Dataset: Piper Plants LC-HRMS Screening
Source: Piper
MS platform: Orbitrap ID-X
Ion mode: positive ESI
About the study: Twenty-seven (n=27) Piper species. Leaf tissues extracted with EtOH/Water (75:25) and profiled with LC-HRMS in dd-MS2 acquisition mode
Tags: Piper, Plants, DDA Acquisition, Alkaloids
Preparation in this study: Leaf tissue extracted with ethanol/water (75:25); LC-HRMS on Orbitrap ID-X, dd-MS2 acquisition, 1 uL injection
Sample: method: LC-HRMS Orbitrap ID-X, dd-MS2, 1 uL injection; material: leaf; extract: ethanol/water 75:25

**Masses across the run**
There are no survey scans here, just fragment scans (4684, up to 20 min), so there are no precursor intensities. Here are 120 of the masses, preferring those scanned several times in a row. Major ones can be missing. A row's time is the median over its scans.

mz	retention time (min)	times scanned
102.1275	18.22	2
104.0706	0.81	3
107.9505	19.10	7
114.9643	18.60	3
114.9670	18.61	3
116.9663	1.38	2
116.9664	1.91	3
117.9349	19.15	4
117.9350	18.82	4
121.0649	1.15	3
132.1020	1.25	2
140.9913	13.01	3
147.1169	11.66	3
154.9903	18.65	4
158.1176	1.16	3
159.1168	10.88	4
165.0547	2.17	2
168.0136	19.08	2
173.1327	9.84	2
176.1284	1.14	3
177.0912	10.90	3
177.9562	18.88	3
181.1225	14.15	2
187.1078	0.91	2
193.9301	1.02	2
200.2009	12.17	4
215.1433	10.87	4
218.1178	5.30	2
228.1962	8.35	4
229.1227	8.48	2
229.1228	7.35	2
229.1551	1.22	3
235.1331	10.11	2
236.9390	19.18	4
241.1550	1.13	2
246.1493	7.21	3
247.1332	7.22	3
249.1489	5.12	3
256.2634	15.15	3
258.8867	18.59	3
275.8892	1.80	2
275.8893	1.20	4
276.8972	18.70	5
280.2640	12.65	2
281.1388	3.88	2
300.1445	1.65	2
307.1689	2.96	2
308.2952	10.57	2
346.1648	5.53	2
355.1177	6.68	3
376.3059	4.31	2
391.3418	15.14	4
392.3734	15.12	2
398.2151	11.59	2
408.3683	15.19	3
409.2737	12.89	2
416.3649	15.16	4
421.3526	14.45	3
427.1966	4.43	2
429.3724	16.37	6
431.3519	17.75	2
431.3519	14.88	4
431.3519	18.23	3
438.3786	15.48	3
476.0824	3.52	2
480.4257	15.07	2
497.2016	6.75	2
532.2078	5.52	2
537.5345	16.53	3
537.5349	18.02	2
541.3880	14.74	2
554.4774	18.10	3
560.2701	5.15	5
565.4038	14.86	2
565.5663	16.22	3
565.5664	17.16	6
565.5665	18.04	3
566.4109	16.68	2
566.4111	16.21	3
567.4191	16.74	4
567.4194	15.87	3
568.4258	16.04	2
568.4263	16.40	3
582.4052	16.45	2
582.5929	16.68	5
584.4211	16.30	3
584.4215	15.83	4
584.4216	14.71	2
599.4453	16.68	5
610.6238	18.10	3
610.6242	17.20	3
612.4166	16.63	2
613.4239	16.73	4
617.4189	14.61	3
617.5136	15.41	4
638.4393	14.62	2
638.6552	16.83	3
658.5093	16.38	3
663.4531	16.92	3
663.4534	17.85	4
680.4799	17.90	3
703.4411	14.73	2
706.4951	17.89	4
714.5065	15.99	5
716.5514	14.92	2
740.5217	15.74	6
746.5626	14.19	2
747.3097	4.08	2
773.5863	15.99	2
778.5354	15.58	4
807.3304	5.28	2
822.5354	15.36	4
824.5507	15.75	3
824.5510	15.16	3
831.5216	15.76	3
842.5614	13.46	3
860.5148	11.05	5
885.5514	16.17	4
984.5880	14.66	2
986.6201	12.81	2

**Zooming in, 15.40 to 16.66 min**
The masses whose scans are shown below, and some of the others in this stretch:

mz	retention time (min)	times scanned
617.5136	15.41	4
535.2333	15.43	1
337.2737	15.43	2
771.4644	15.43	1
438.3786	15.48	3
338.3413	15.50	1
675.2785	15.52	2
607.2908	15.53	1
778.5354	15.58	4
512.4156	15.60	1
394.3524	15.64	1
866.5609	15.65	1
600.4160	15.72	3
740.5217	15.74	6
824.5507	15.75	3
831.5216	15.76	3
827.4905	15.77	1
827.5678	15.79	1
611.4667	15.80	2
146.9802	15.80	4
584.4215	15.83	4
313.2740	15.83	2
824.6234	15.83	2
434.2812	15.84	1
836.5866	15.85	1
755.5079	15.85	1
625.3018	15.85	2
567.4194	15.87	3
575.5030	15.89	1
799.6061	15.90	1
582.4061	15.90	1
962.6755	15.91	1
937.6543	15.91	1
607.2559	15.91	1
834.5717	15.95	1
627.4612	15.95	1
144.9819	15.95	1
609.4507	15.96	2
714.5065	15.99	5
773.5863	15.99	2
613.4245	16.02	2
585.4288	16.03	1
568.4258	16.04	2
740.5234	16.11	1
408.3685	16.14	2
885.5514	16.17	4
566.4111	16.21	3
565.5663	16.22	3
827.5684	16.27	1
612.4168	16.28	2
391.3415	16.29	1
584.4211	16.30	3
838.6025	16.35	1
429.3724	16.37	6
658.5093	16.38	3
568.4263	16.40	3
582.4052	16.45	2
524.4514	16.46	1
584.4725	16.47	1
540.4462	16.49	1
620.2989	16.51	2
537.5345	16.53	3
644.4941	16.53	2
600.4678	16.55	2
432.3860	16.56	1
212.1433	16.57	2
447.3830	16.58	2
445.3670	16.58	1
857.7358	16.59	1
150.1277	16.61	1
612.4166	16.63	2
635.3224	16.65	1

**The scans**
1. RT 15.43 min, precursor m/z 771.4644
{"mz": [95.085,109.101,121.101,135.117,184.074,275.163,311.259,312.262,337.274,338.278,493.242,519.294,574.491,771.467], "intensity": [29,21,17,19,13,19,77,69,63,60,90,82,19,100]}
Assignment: Fragments with one fitting formula: 135.117 C10H15+, 121.101 C9H13+, 109.101 C8H13+, 95.085 C7H11+.

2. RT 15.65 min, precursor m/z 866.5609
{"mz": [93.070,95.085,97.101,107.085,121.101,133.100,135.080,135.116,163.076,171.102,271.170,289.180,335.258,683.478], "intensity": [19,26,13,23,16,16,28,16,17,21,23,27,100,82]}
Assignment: Fragments with one fitting formula: 171.102 C9H15O3+, 135.116 C10H15+, 135.080 C9H11O+, 133.100 C10H13+, 121.101 C9H13+, 107.085 C8H11+, 97.101 C7H13+, 95.085 C7H11+, 93.070 C7H9+.

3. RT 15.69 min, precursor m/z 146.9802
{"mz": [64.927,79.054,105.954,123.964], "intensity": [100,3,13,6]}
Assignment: Likely inorganic or metal-containing ion. A better scan would help confirm this. Estimated probability 0.77.

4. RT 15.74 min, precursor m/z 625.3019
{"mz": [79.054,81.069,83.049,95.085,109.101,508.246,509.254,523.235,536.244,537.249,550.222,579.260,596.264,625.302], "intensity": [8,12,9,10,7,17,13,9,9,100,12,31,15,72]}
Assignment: Losses from the precursor: C2H6O to 579.260. Fragments with one fitting formula: 109.101 C8H13+, 95.085 C7H11+, 83.049 C5H7O+, 81.069 C6H9+, 79.054 C6H7+. Ranked ion formulas (unconfirmed): C32H49O10S+, score 0.09.

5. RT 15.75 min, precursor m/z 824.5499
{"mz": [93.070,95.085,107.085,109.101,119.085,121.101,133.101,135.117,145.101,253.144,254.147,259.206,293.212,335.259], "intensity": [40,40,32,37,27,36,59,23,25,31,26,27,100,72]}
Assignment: Fragments with one fitting formula: 145.101 C11H13+, 135.117 C10H15+, 133.101 C10H13+, 121.101 C9H13+, 119.085 C9H11+, 109.101 C8H13+, 107.085 C8H11+, 95.085 C7H11+, 93.070 C7H9+.

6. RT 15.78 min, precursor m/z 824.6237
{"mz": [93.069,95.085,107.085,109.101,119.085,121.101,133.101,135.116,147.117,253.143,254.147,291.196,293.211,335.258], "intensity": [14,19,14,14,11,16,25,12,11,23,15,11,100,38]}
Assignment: Fragments with one fitting formula: 147.117 C11H15+, 135.116 C10H15+, 133.101 C10H13+, 121.101 C9H13+, 119.085 C9H11+, 109.101 C8H13+, 107.085 C8H11+, 95.085 C7H11+, 93.069 C7H9+.

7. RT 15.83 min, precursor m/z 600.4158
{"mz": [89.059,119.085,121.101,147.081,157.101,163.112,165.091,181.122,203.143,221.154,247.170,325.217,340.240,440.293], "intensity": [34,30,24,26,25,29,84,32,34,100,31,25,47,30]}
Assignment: Fragments with one fitting formula: 165.091 C10H13O2+, 163.112 C11H15O+, 157.101 C12H13+, 121.101 C9H13+, 119.085 C9H11+, 89.059 C4H9O2+.

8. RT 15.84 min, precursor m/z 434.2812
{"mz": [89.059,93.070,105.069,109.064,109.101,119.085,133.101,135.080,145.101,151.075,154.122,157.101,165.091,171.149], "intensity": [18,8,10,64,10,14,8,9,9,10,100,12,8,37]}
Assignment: Fragments with one fitting formula: 171.149 C9H19N2O+, 165.091 C10H13O2+, 157.101 C12H13+, 154.122 C9H16NO+, 151.075 C9H11O2+, 145.101 C11H13+, 135.080 C9H11O+, 133.101 C10H13+, 119.085 C9H11+, 109.101 C8H13+, 109.064 C7H9O+, 105.069 C8H9+, 93.070 C7H9+, 89.059 C4H9O2+. Ranked ion formulas (unconfirmed): C27H36N3O2+, score 0.22.

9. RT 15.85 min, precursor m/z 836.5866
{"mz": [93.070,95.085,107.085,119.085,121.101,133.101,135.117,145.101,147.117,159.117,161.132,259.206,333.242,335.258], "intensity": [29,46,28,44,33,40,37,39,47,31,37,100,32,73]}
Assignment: Fragments with one fitting formula: 161.132 C12H17+, 159.117 C12H15+, 147.117 C11H15+, 145.101 C11H13+, 135.117 C10H15+, 133.101 C10H13+, 121.101 C9H13+, 119.085 C9H11+, 107.085 C8H11+, 95.085 C7H11+, 93.070 C7H9+.

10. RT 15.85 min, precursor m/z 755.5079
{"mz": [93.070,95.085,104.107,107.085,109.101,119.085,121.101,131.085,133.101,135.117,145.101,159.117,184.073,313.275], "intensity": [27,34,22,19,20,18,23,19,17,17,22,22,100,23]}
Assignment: Fragments with one fitting formula: 159.117 C12H15+, 145.101 C11H13+, 135.117 C10H15+, 133.101 C10H13+, 131.085 C10H11+, 121.101 C9H13+, 119.085 C9H11+, 109.101 C8H13+, 107.085 C8H11+, 104.107 C5H14NO+, 95.085 C7H11+, 93.070 C7H9+.

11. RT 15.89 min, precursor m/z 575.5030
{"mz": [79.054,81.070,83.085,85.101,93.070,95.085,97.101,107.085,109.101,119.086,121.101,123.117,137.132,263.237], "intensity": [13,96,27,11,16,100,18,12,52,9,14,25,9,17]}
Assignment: Ion formula probably C37H67O4+. This spectrum alone may not be enough to confirm it. Estimated probability 0.67.
Assigned peaks:
- 79.054 C6H7+
- 81.070 C6H9+
- 83.085 C6H11+
- 85.101 C6H13+
- 93.070 C7H9+
- 95.085 C7H11+
- 97.101 C7H13+
- 107.085 C8H11+
- 109.101 C8H13+
- 119.086 C9H11+
- 121.101 C9H13+
- 123.117 C9H15+
- 137.132 C10H17+
- 263.237 C18H31O+

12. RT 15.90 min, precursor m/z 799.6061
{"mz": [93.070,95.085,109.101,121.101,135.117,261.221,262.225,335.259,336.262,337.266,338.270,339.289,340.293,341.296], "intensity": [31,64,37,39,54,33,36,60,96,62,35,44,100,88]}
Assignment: Fragments with one fitting formula: 135.117 C10H15+, 121.101 C9H13+, 109.101 C8H13+, 95.085 C7H11+, 93.070 C7H9+.

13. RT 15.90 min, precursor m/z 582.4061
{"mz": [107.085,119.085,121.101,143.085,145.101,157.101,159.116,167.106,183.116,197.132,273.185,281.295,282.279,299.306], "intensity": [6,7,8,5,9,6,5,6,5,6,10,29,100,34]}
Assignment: Fragments with one fitting formula: 157.101 C12H13+, 145.101 C11H13+, 121.101 C9H13+, 119.085 C9H11+, 107.085 C8H11+.

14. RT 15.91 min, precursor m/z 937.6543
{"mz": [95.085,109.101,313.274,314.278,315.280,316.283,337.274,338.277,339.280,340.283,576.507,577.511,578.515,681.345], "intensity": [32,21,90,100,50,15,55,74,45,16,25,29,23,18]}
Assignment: Fragments with one fitting formula: 109.101 C8H13+, 95.085 C7H11+.

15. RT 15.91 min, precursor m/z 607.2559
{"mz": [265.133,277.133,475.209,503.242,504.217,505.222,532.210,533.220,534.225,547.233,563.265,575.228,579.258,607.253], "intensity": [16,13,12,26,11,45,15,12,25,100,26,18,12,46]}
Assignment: Ion formula probably C35H35N4O6+. Estimated probability 0.83.
Assigned peaks:
- 265.133 C17H17N2O+
- 277.133 C18H17N2O+
- 504.217 C33H30NO4+
- 505.222 C31H29N4O3+
- 532.210 C34H30NO5+
- 533.220 C34H31NO5+•
- 547.233 C33H31N4O4+
- 563.265 C34H35N4O4+
- 575.228 C34H31N4O5+
- 579.258 C34H35N4O5+
- 607.253 precursor

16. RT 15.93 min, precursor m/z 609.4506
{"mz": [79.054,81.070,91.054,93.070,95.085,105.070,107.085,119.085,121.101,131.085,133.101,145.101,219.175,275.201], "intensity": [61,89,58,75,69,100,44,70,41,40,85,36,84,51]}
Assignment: Ion formula probably C39H61O5+.
Assigned peaks:
- 79.054 C6H7+
- 81.070 C6H9+
- 91.054 C7H7+
- 93.070 C7H9+
- 95.085 C7H11+
- 105.070 C8H9+
- 107.085 C8H11+
- 119.085 C9H11+
- 121.101 C9H13+
- 131.085 C10H11+
- 133.101 C10H13+
- 145.101 C11H13+
- 219.175 C15H23O+
- 275.201 C18H27O2+

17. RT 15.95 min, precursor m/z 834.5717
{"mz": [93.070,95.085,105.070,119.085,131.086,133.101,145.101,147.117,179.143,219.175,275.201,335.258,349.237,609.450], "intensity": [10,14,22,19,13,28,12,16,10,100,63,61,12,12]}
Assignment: Fragments with one fitting formula: 147.117 C11H15+, 145.101 C11H13+, 133.101 C10H13+, 131.086 C10H11+, 119.085 C9H11+, 105.070 C8H9+, 95.085 C7H11+, 93.070 C7H9+.

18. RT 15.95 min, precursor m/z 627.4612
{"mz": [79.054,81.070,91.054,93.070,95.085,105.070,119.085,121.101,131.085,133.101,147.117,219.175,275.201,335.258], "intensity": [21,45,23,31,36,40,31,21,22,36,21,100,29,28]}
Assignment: Ion formula probably C39H63O6+.
Assigned peaks:
- 79.054 C6H7+
- 81.070 C6H9+
- 91.054 C7H7+
- 93.070 C7H9+
- 95.085 C7H11+
- 105.070 C8H9+
- 119.085 C9H11+
- 121.101 C9H13+
- 131.085 C10H11+
- 133.101 C10H13+
- 147.117 C11H15+
- 219.175 C15H23O+
- 275.201 C18H27O2+
- 335.258 C21H35O3+

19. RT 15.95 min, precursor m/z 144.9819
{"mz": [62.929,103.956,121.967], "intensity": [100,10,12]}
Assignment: Likely inorganic or metal-containing ion. Estimated probability 0.80.

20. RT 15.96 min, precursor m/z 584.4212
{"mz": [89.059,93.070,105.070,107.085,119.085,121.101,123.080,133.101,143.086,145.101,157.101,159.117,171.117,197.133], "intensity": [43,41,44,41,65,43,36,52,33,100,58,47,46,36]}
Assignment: Fragments with one fitting formula: 159.117 C12H15+, 157.101 C12H13+, 145.101 C11H13+, 143.086 C11H11+, 133.101 C10H13+, 123.080 C8H11O+, 121.101 C9H13+, 119.085 C9H11+, 107.085 C8H11+, 105.070 C8H9+, 93.070 C7H9+, 89.059 C4H9O2+. Ranked ion formulas (unconfirmed): C29H64NO6P2+, score 0.10.

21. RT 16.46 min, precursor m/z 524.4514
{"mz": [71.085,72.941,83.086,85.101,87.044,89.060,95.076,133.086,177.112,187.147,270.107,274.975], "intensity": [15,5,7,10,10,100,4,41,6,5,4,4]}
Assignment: Tentatively CCCCCCCCCCCCCCCCOCCOCCOCCOCCOCCOCCO or a related isomer (C28H58O7, [M+NH4]+). Estimated probability 0.63. Likely class: Organooxygen compounds.
Assigned peaks:
- 71.085 C5H11+
- 83.086 C6H11+
- 85.101 C6H13+
- 87.044 C4H7O2+
- 187.147 C14H19+

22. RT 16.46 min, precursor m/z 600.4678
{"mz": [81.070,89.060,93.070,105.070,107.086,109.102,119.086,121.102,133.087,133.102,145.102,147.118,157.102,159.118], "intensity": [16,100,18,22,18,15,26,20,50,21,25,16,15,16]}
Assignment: [M+NH4]+ of C30H62O10; probably Polidocanol, CCCCCCCCCCCCOCCOCCOCCOCCOCCOCCOCCOCCOCCO or a near isomer. A better scan would help confirm this. Estimated probability 0.74.
Assigned peaks:
- 81.070 C6H9+
- 89.060 C4H9O2+
- 93.070 C7H9+
- 105.070 C8H9+
- 107.086 C8H11+
- 109.102 C8H13+
- 119.086 C9H11+
- 121.102 C9H13+
- 133.102 C10H13+

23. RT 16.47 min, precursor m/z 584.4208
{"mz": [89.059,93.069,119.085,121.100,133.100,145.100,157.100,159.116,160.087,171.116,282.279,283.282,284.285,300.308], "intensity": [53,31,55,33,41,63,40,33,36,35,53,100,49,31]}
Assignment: Fragments with one fitting formula: 171.116 C13H15+, 157.100 C12H13+, 145.100 C11H13+, 133.100 C10H13+, 121.100 C9H13+, 119.085 C9H11+, 93.069 C7H9+, 89.059 C4H9O2+.

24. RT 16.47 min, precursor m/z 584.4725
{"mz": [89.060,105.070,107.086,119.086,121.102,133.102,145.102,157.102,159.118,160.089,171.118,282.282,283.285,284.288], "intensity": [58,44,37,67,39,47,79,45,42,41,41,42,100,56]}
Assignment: The ion is C30H66NO9+. A better scan would help confirm this.

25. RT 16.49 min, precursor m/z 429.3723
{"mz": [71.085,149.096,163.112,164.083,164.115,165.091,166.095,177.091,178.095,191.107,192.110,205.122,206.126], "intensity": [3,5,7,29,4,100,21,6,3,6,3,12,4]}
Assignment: Likely formula C29H48O2 ([M+H]+, ion C29H49O2+). Estimated probability 0.76. Likely class: Prenol lipids.
Ranked candidates for C29H48O2 [M+H]+:
- Cc1c(C)c2c(c(C)c1O)C=CC(C)(CCCC(C)CCCC(C)CCCC(C)C)O2 (13%)
- C=C(C)C(CCC(C)CCCC(C)C)CCC1(C)CCc2c(C)c(O)c(C)c(C)c2O1 (3%)
- not listed (84%)
Assigned peaks:
- 149.096 C10H13O+
- 163.112 C11H15O+
- 164.083 C10H12O2+•
- 165.091 C10H13O2+
- 177.091 C11H13O2+
- 191.107 C12H15O2+
- 205.122 C13H17O2+

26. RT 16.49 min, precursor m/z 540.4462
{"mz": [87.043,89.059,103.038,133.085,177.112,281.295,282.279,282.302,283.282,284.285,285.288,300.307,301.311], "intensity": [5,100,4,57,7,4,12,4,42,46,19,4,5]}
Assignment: Likely formula C28H58O8 ([M+NH4]+, ion C28H62NO8+). A better scan would help confirm this. Estimated probability 0.83.
Ranked candidates for C28H58O8 [M+NH4]+:
- CCCCCCCCCCCCCCOCCOCCOCCOCCOCCOCCOCCO (48%)
- not listed (52%)
Assigned peaks:
- 87.043 C4H7O2+
- 282.279 C18H36NO+

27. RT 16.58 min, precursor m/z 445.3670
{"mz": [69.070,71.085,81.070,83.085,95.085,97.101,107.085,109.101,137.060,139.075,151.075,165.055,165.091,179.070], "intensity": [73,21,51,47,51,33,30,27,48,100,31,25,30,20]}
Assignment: The ion is C29H49O3+. Estimated probability 0.98.
Ranked candidates for C29H48O3 [M+H]+:
- Cc1c(C)c2c(c(C=O)c1O)CCC(C)(CCCC(C)CCCC(C)CCCC(C)C)O2 (8%)
- CC(=CCC1=C(C)C(=O)C2(C)OC2(C)C1=O)CCCC(C)CCCC(C)CCCC(C)C (4%)
- not listed (88%)
Assigned peaks:
- 69.070 C5H9+
- 71.085 C5H11+
- 81.070 C6H9+
- 83.085 C6H11+
- 95.085 C7H11+
- 97.101 C7H13+
- 107.085 C8H11+
- 109.101 C8H13+
- 137.060 C8H9O2+
- 139.075 C8H11O2+
- 151.075 C9H11O2+
- 165.055 C9H9O3+
- 165.091 C10H13O2+
- 179.070 C10H11O3+

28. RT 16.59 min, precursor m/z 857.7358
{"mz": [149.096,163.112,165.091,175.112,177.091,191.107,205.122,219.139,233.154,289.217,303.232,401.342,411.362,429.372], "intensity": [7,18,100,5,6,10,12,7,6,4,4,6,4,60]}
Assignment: Ion formula probably C58H97O4+. Another ion of the same compound would help confirm this. Estimated probability 0.76.
Assigned peaks:
- 149.096 C10H13O+
- 163.112 C11H15O+
- 165.091 C10H13O2+
- 175.112 C12H15O+
- 177.091 C11H13O2+
- 191.107 C12H15O2+
- 205.122 C13H17O2+
- 233.154 C15H21O2+
- 289.217 C19H29O2+
- 303.232 C20H31O2+
- 401.342 C27H45O2+
- 411.362 C29H47O+
- 429.372 C29H49O2+

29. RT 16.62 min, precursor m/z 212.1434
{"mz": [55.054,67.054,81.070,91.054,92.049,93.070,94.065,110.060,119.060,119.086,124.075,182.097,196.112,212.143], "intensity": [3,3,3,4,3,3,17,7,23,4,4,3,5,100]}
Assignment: Ion formula probably C15H18N+. Estimated probability 0.70.
Assigned peaks:
- 55.054 C4H7+
- 67.054 C5H7+
- 81.070 C6H9+
- 91.054 C7H7+
- 92.049 C6H6N+
- 93.070 C7H9+
- 94.065 C6H8N+
- 119.086 C9H11+
- 182.097 C13H12N+
- 196.112 C14H14N+
- 212.143 precursor

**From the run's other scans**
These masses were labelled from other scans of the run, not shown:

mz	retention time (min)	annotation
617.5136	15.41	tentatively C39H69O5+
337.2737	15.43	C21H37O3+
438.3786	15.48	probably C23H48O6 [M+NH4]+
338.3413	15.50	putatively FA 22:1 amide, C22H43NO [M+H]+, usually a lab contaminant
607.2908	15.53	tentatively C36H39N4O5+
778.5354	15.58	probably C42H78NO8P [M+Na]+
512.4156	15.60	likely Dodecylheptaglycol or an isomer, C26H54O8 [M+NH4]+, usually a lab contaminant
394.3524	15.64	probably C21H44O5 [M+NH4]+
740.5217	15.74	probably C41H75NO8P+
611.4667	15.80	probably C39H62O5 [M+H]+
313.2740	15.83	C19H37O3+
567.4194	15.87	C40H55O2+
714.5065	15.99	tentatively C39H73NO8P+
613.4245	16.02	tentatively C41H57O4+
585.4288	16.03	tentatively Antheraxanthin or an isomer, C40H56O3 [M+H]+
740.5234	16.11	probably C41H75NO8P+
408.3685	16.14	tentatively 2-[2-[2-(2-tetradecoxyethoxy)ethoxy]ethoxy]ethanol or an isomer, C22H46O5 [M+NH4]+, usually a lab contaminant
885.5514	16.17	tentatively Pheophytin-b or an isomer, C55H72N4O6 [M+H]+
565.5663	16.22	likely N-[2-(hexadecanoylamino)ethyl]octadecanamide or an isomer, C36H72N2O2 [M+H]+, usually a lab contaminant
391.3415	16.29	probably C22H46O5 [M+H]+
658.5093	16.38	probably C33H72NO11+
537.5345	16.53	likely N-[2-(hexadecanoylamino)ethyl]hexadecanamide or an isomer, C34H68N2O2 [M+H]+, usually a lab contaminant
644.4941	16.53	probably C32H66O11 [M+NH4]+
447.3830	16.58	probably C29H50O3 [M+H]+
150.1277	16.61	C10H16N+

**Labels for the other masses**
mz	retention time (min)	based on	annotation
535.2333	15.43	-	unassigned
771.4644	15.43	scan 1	unassigned
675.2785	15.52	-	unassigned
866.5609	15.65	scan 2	unassigned
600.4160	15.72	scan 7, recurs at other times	unassigned (perhaps background, or a peak's tail)
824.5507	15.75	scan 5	unassigned
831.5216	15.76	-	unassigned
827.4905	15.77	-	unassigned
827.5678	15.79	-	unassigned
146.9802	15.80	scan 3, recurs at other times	probably an inorganic or metal-containing ion (perhaps background, or a peak's tail)
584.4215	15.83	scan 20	unassigned
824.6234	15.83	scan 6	unassigned
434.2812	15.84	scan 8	unassigned
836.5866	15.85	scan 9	unassigned
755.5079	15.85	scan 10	unassigned
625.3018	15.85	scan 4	unassigned
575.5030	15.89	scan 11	tentatively C37H67O4+
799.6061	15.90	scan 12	unassigned
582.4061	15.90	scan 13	unassigned
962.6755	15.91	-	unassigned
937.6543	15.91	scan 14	unassigned
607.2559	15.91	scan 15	tentatively C35H35N4O6+
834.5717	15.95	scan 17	unassigned
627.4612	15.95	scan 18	tentatively C39H63O6+
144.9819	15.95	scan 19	probably an inorganic or metal-containing ion
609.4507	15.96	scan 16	tentatively C39H61O5+
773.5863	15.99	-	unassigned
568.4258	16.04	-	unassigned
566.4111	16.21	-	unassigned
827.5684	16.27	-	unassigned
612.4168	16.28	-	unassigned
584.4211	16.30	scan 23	unassigned
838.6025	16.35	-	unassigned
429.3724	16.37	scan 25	probably C29H48O2 [M+H]+
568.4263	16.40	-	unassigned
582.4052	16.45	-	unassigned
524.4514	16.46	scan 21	tentatively CCCCCCCCCCCCCCCCOCCOCCOCCOCCOCCOCCO or an isomer, C28H58O7 [M+NH4]+, usually a lab contaminant
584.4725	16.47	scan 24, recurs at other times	probably C30H66NO9+ (perhaps background, or a peak's tail)
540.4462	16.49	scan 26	probably C28H58O8 [M+NH4]+
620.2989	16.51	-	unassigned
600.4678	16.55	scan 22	likely Polidocanol or an isomer, C30H62O10 [M+NH4]+, usually a lab contaminant
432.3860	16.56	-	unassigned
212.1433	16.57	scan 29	tentatively C15H18N+
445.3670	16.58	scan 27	C29H49O3+
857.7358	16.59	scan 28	tentatively C58H97O4+
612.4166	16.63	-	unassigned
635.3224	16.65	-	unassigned